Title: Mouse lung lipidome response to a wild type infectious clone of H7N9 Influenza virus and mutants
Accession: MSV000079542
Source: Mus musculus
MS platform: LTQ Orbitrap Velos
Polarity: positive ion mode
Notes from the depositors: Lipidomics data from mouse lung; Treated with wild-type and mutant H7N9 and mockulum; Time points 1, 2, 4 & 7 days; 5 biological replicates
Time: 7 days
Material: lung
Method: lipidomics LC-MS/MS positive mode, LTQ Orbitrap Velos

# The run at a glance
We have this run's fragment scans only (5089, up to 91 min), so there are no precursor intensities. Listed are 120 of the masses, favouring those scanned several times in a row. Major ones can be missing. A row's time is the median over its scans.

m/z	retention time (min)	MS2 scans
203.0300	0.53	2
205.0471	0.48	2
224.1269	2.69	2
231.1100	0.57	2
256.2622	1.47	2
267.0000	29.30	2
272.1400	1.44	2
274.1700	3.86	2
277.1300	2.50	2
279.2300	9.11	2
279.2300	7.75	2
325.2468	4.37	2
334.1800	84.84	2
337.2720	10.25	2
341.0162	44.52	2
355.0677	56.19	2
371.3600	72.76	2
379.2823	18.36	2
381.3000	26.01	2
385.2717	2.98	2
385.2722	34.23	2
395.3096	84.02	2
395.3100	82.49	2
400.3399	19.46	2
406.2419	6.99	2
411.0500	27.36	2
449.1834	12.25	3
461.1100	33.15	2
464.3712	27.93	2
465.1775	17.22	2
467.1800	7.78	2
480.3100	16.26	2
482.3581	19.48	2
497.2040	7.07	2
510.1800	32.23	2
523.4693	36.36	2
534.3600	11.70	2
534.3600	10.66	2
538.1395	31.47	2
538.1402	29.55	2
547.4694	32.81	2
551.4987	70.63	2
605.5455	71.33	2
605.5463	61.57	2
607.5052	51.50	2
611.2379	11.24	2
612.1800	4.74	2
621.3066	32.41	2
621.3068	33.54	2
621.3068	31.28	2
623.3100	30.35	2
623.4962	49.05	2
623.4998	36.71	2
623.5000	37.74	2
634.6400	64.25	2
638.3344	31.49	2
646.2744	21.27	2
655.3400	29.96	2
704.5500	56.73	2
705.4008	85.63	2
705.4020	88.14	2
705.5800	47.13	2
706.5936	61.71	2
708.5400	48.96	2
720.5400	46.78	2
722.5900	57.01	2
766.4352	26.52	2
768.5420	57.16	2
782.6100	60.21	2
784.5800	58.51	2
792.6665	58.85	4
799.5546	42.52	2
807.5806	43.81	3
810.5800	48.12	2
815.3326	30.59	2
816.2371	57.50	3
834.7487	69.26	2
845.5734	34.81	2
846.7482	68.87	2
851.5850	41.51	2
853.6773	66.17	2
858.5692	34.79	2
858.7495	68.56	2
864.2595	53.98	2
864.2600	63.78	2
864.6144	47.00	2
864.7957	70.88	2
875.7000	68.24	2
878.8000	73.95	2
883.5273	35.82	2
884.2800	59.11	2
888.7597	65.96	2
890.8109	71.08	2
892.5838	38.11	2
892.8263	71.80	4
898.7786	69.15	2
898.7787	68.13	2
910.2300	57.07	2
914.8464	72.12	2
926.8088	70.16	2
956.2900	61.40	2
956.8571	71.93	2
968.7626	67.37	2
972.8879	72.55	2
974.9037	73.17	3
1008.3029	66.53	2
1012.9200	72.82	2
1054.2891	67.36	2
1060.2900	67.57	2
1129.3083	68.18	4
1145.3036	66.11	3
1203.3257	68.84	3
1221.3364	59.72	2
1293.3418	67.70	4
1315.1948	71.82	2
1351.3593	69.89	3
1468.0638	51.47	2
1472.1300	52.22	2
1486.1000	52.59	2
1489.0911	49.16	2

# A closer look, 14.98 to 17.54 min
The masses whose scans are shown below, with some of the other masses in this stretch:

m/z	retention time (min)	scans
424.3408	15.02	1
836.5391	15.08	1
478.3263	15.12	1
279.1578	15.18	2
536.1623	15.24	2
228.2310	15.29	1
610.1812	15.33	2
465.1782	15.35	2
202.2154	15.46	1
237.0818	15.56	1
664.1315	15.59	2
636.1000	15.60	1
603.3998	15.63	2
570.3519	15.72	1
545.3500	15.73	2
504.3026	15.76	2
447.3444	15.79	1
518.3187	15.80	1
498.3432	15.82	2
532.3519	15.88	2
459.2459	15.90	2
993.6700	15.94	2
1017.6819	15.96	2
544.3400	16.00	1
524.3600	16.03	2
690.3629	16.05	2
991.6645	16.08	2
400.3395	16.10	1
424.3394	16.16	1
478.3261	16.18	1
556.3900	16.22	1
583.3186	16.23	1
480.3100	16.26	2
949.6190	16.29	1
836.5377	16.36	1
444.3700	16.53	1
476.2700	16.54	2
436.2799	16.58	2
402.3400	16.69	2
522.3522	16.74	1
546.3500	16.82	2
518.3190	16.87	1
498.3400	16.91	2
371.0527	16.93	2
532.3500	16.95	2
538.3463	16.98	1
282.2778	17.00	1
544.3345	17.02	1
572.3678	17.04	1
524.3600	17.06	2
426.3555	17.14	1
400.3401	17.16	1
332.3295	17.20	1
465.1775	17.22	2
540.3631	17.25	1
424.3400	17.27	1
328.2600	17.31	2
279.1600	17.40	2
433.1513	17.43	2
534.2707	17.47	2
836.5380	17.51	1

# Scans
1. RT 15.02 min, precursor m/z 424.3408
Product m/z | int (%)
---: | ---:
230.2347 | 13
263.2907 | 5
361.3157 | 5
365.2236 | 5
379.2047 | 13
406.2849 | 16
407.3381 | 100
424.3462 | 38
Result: Ion formula probably C25H46NO4+. This scan alone may not settle the call.
Peaks: 407.3381 C25H45NO3+•

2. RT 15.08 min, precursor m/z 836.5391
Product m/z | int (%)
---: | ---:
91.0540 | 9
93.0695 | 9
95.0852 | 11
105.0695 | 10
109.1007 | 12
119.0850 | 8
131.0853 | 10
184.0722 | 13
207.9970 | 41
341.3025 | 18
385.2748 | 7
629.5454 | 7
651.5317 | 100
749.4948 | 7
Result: [M+H]+ of PS 40:6, C46H78NO10P (rule-based lipid annotation). Only the total of carbons and double bonds is known.
Peaks: 91.0540 C7H7+ | 93.0695 C7H9+ | 95.0852 C7H11+ | 105.0695 C8H9+ | 109.1007 C8H13+ | 119.0850 C9H11+ | 131.0853 C10H11+ | 341.3025 C21H41O3+ | 629.5454 C41H73O4+

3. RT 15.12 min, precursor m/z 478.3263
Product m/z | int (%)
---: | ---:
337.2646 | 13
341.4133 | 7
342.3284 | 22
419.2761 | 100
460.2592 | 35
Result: Tentatively the lipid LPC O-16:2 (C24H48NO6P, [M+H]+). This scan alone may not settle the call.

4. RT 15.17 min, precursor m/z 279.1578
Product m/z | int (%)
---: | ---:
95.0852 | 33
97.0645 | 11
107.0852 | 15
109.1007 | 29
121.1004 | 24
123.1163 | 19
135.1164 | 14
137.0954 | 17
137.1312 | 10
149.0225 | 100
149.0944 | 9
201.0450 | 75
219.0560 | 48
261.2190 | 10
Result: Likely formula C16H22O4 ([M+H]+, ion C16H23O4+). Likely class: Benzene and substituted derivatives.
Peaks: 95.0852 C7H11+ | 97.0645 C6H9O+ | 107.0852 C8H11+ | 109.1007 C8H13+ | 121.1004 C9H13+ | 123.1163 C9H15+ | 135.1164 C10H15+ | 137.0954 C9H13O+ | 137.1312 C10H17+ | 149.0225 C8H5O3+

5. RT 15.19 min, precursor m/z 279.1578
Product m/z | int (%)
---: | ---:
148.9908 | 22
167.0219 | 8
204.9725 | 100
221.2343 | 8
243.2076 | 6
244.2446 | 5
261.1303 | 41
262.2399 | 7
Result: Ion formula C16H23O4+; adduct and structure open. This scan alone may not settle the call. Much of the strong signal is not assigned to this ion.

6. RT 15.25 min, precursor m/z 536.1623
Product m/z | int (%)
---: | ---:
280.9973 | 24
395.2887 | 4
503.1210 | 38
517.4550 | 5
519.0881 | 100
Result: Likely siloxane background ion. This scan alone may not settle the call.

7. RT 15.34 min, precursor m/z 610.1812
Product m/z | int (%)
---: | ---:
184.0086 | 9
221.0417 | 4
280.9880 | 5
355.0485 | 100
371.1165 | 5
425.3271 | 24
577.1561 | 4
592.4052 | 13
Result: Likely siloxane background ion. This scan alone may not settle the call.

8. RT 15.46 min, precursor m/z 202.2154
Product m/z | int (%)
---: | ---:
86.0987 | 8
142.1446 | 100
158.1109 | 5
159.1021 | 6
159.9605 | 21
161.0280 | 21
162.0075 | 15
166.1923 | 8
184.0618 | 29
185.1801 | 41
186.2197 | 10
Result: Ion formula probably C12H28NO+. Much of the strong signal is not assigned to this ion.

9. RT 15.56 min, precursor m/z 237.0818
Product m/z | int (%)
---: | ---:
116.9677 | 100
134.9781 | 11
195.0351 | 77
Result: Likely inorganic or metal-containing ion.

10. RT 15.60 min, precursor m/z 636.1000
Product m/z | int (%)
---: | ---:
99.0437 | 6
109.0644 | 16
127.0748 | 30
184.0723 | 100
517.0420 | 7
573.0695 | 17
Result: Small ions: 127.0748 C7H11O2+, 109.0644 C7H9O+, 99.0437 C5H7O2+.

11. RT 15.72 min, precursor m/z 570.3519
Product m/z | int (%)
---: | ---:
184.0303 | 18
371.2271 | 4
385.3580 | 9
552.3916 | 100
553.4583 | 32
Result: Ion formula C30H53NO7P+; adduct and structure open. This scan alone may not settle the call. Much of the strong signal is not assigned to this ion.

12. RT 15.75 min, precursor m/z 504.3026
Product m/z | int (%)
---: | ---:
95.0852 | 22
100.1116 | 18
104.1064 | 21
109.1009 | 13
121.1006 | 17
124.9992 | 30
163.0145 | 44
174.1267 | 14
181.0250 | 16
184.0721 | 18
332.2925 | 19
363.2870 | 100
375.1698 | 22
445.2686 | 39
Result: Ion formula C25H47NO7P+; adduct and structure open. Likely class: Glycerophospholipids.
Peaks: 95.0852 C7H11+ | 100.1116 C6H14N+ | 104.1064 C5H14NO+ | 109.1009 C8H13+ | 121.1006 C9H13+ | 124.9992 C2H6O4P+ | 163.0145 C5H8O4P+ | 174.1267 C12H16N+ | 181.0250 C5H10O5P+ | 184.0721 C5H15NO4P+ | 332.2925 C22H38NO+ | 363.2870 C23H39O3+ | 445.2686 C23H42O6P+

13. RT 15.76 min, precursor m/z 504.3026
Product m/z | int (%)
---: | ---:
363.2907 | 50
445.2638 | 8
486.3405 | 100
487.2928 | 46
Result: Ion formula C25H47NO7P+; adduct and structure open. This scan alone may not settle the call. Much of the strong signal is not assigned to this ion.

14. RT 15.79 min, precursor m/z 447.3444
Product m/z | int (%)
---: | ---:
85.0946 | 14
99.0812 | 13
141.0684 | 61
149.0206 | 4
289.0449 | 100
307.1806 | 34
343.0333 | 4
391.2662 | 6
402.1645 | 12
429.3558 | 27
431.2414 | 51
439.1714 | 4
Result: Ion formula probably C28H47O4+. Much of the strong signal is not assigned to this ion.

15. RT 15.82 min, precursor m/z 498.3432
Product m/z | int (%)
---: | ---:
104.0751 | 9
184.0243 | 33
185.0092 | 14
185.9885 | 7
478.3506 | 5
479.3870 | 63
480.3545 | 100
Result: Ion formula probably C24H51NO7P+. What was isolated is the M+2 isotope of that ion.

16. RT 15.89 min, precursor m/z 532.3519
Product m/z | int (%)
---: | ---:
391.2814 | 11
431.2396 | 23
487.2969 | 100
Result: Ranked ion formulas (unconfirmed): C31H51NO4P+, score 0.62. Top candidate: [M+H]+ of C31H50NO4P. Precursor loses C2H7N to 487.2969.

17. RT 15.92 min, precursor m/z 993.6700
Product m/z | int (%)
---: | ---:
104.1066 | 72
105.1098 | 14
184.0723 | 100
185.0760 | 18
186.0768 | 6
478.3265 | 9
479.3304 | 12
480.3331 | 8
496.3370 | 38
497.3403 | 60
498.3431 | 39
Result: Ion formula probably C48H101N2O14P2+. What was isolated is the M+2 isotope of that ion.

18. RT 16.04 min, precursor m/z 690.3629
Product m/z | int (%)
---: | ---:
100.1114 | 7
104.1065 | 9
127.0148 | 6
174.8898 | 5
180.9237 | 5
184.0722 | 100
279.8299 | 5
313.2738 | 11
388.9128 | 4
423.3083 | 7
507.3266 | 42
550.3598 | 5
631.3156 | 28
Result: Small ions: 104.1065 C5H14NO+, 100.1114 C6H14N+.

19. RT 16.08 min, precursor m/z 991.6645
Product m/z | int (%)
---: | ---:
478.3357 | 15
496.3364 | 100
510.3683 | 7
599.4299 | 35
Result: Ion formula probably C48H101N2O14P2+.
Peaks: 496.3364 C24H51NO7P+ | 599.4299 C29H65N2O6P2+

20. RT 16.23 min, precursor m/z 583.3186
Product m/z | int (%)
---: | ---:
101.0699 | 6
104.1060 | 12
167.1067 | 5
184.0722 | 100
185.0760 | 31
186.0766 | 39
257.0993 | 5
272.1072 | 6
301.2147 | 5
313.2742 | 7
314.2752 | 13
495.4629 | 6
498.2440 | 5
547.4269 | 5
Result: Small ions: 167.1067 C10H15O2+, 104.1060 C5H14NO+, 101.0699 C4H9N2O+.

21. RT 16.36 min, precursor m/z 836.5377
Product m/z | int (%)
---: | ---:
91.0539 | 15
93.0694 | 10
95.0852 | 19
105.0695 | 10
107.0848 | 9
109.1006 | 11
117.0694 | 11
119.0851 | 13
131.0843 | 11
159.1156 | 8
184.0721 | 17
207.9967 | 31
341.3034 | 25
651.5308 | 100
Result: Fragments are those of a phosphatidylserine. Mass fits PS 40:6, C46H78NO10P, as [M+H]+. Sum composition; the individual chains are not resolved.
Peaks: 91.0539 C7H7+ | 93.0694 C7H9+ | 95.0852 C7H11+ | 105.0695 C8H9+ | 107.0848 C8H11+ | 109.1006 C8H13+ | 117.0694 C9H9+ | 119.0851 C9H11+ | 131.0843 C10H11+ | 159.1156 C12H15+ | 341.3034 C21H41O3+

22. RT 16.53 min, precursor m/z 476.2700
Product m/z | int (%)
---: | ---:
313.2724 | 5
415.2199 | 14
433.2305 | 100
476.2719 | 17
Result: Likely formula C21H44NO7P ([M+Na]+, ion C21H44NNaO7P+). Likely class: Glycerophospholipids.
Peaks: 313.2724 C19H37O3+ | 415.2199 C19H37NaO6P+ | 433.2305 C19H39NaO7P+ | 476.2719 C21H44NNaO7P+ (precursor)

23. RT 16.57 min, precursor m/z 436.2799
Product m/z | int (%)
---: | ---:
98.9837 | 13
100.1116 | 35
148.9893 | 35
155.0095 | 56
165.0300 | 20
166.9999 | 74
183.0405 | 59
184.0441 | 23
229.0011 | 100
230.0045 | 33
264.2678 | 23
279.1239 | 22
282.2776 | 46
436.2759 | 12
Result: Small ions: 100.1116 C6H14N+.

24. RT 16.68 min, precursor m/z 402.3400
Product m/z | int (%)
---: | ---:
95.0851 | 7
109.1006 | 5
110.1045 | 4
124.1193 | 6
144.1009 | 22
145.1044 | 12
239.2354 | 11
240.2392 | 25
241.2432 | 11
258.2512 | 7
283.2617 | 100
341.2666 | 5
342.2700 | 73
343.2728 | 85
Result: Small ions: 109.1006 C8H13+, 95.0851 C7H11+.

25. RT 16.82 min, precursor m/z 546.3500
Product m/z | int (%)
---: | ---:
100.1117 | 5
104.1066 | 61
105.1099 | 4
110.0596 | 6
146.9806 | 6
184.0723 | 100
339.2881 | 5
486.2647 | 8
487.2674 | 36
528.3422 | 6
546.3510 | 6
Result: Tentatively the lipid LPC 20:3 (C28H52NO7P, [M+H]+).
Peaks: 100.1117 C6H14N+ | 104.1066 C5H14NO+ | 110.0596 C6H8NO+ | 184.0723 C5H15NO4P+ | 339.2881 C21H39O3+ | 528.3422 C28H51NO6P+ | 546.3510 C28H53NO7P+ (precursor)

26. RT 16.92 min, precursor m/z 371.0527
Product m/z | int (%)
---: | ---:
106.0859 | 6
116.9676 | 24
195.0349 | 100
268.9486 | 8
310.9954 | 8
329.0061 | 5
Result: Likely metal adduct ion.

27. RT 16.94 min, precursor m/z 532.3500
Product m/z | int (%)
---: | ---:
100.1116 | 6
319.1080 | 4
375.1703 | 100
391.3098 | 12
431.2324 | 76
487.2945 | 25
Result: Ranked ion formulas (unconfirmed): C33H46N3O3+, score 0.35. Precursor loses C2H7N to 487.2945. Small ions: 100.1116 C6H14N+.

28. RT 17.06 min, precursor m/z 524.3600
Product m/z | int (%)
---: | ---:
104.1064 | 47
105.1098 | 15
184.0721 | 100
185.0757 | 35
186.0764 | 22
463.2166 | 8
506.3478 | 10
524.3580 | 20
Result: Ion formula probably C26H53NO7P+. What was isolated is the M+2 isotope of that ion.

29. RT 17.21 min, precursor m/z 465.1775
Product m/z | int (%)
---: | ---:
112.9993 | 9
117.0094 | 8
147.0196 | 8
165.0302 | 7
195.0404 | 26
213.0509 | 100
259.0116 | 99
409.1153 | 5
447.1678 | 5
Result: Ranked ion formulas (unconfirmed): C20H35O8P2+, score 0.63. Top candidate: [M+H]+ of C20H34O8P2. Assuming C20H35O8P2+: fragments: 447.1678 C20H33O7P2+, 409.1153 C16H27O8P2+, 259.0116 C6H13O7P2+, 195.0404 C6H12O5P+, 165.0302 C5H10O4P+, 147.0196 C5H8O3P+, 112.9993 CH6O4P+.

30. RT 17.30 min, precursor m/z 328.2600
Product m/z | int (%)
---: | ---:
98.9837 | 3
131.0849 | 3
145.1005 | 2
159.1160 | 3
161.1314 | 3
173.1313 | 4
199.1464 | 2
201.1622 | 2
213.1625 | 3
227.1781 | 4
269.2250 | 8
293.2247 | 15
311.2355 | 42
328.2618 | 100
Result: Ion formula probably C22H34NO+.
Peaks: 131.0849 C10H11+ | 145.1005 C11H13+ | 159.1160 C12H15+ | 161.1314 C12H17+ | 173.1313 C13H17+ | 199.1464 C15H19+ | 201.1622 C15H21+ | 213.1625 C16H21+ | 227.1781 C17H23+ | 269.2250 C20H29+ | 293.2247 C22H29+ | 311.2355 C22H31O+ | 328.2618 C22H34NO+ (precursor)

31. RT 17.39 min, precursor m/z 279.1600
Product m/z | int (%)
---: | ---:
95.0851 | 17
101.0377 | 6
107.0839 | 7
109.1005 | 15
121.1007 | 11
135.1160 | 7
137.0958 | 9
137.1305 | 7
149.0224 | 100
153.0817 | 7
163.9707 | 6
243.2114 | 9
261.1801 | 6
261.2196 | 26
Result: Ranked ion formulas (unconfirmed): C13H27O4S+, score 0.38. Small ions: 137.0958 C9H13O+, 135.1160 C10H15+, 121.1007 C9H13+, 109.1005 C8H13+, 101.0377 C8H5+, 95.0851 C7H11+.

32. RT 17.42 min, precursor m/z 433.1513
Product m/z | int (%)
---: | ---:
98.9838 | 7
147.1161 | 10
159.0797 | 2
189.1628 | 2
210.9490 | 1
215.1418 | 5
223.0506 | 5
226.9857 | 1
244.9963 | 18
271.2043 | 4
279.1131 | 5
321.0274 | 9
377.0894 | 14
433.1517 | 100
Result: Ranked ion formulas (unconfirmed): C24H27NaO4P+, score 0.14. Precursor loses C4H8 to 377.0894. Small ions: 147.1161 C11H15+.

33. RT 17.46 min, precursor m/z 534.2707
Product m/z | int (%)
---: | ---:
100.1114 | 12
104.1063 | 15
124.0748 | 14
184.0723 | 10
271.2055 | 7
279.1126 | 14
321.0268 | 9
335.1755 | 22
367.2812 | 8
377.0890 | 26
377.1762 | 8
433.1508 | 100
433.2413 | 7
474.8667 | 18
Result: Small ions: 104.1063 C5H14NO+, 100.1114 C6H14N+.

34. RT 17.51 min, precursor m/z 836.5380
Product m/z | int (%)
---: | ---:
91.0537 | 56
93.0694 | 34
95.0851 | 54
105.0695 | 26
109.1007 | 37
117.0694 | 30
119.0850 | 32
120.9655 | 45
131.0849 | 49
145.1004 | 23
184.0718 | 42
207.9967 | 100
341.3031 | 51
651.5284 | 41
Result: phosphatidylserine; PS 40:6; C46H78NO10P; [M+H]+. Only the total of carbons and double bonds is known.
Peaks: 91.0537 C7H7+ | 93.0694 C7H9+ | 95.0851 C7H11+ | 105.0695 C8H9+ | 109.1007 C8H13+ | 117.0694 C9H9+ | 119.0850 C9H11+ | 131.0849 C10H11+ | 145.1004 C11H13+ | 341.3031 C21H41O3+

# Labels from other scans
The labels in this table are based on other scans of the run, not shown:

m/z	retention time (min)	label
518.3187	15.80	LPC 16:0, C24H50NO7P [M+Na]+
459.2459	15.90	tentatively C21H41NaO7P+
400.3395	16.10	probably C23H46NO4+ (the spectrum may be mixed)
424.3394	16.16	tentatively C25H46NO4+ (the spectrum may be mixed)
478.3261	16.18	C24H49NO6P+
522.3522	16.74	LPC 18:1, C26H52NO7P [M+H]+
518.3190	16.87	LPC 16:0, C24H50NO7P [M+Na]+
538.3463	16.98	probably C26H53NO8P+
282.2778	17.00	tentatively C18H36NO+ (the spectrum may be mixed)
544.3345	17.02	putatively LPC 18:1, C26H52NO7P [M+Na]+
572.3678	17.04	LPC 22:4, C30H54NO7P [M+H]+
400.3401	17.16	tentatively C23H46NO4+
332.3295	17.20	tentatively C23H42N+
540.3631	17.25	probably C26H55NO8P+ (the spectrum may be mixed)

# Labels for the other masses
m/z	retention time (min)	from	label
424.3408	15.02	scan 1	tentatively C25H46NO4+
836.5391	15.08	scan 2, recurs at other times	PS 40:6, C46H78NO10P [M+H]+ (perhaps background, or a peak's tail)
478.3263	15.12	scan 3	tentatively LPC O-16:2, C24H48NO6P [M+H]+
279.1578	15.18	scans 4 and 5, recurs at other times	probably C16H22O4 [M+H]+ (perhaps background, or a peak's tail)
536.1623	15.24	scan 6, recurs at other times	probably a siloxane background ion (perhaps background, or a peak's tail)
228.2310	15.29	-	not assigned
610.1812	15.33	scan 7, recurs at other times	probably a siloxane background ion (perhaps background, or a peak's tail)
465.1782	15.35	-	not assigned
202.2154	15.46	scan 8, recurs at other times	tentatively C12H28NO+ (the spectrum may be mixed) (perhaps background, or a peak's tail)
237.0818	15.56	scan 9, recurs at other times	probably an inorganic or metal-containing ion (perhaps background, or a peak's tail)
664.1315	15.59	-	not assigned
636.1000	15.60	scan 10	not assigned
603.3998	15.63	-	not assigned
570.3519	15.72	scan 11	probably C30H53NO7P+ (the spectrum may be mixed)
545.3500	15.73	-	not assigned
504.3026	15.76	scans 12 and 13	C25H47NO7P+
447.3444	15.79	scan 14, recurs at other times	tentatively C28H47O4+ (the spectrum may be mixed) (perhaps background, or a peak's tail)
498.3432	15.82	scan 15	perhaps an isotope peak of C24H51NO7P+
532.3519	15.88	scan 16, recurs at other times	not assigned (perhaps background, or a peak's tail)
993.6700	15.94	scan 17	perhaps an isotope peak of C48H101N2O14P2+
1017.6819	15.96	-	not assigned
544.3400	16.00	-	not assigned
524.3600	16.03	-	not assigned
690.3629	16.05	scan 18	not assigned
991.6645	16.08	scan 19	tentatively C48H101N2O14P2+
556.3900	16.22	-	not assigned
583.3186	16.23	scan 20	not assigned
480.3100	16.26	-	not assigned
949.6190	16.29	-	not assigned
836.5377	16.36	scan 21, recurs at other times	PS 40:6, C46H78NO10P [M+H]+ (perhaps background, or a peak's tail)
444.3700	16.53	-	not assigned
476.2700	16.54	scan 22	probably C21H44NO7P [M+Na]+
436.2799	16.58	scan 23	not assigned
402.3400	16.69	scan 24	not assigned
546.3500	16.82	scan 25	tentatively LPC 20:3, C28H52NO7P [M+H]+
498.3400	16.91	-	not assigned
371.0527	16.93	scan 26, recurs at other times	probably a metal adduct ion (perhaps background, or a peak's tail)
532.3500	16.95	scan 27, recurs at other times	not assigned (perhaps background, or a peak's tail)
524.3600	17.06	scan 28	perhaps an isotope peak of C26H53NO7P+
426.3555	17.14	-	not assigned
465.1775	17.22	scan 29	not assigned
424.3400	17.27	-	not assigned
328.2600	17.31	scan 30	tentatively C22H34NO+
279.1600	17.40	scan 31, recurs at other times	not assigned (perhaps background, or a peak's tail)
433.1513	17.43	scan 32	not assigned
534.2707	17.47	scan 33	not assigned
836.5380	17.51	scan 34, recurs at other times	PS 40:6, C46H78NO10P [M+H]+ (perhaps background, or a peak's tail)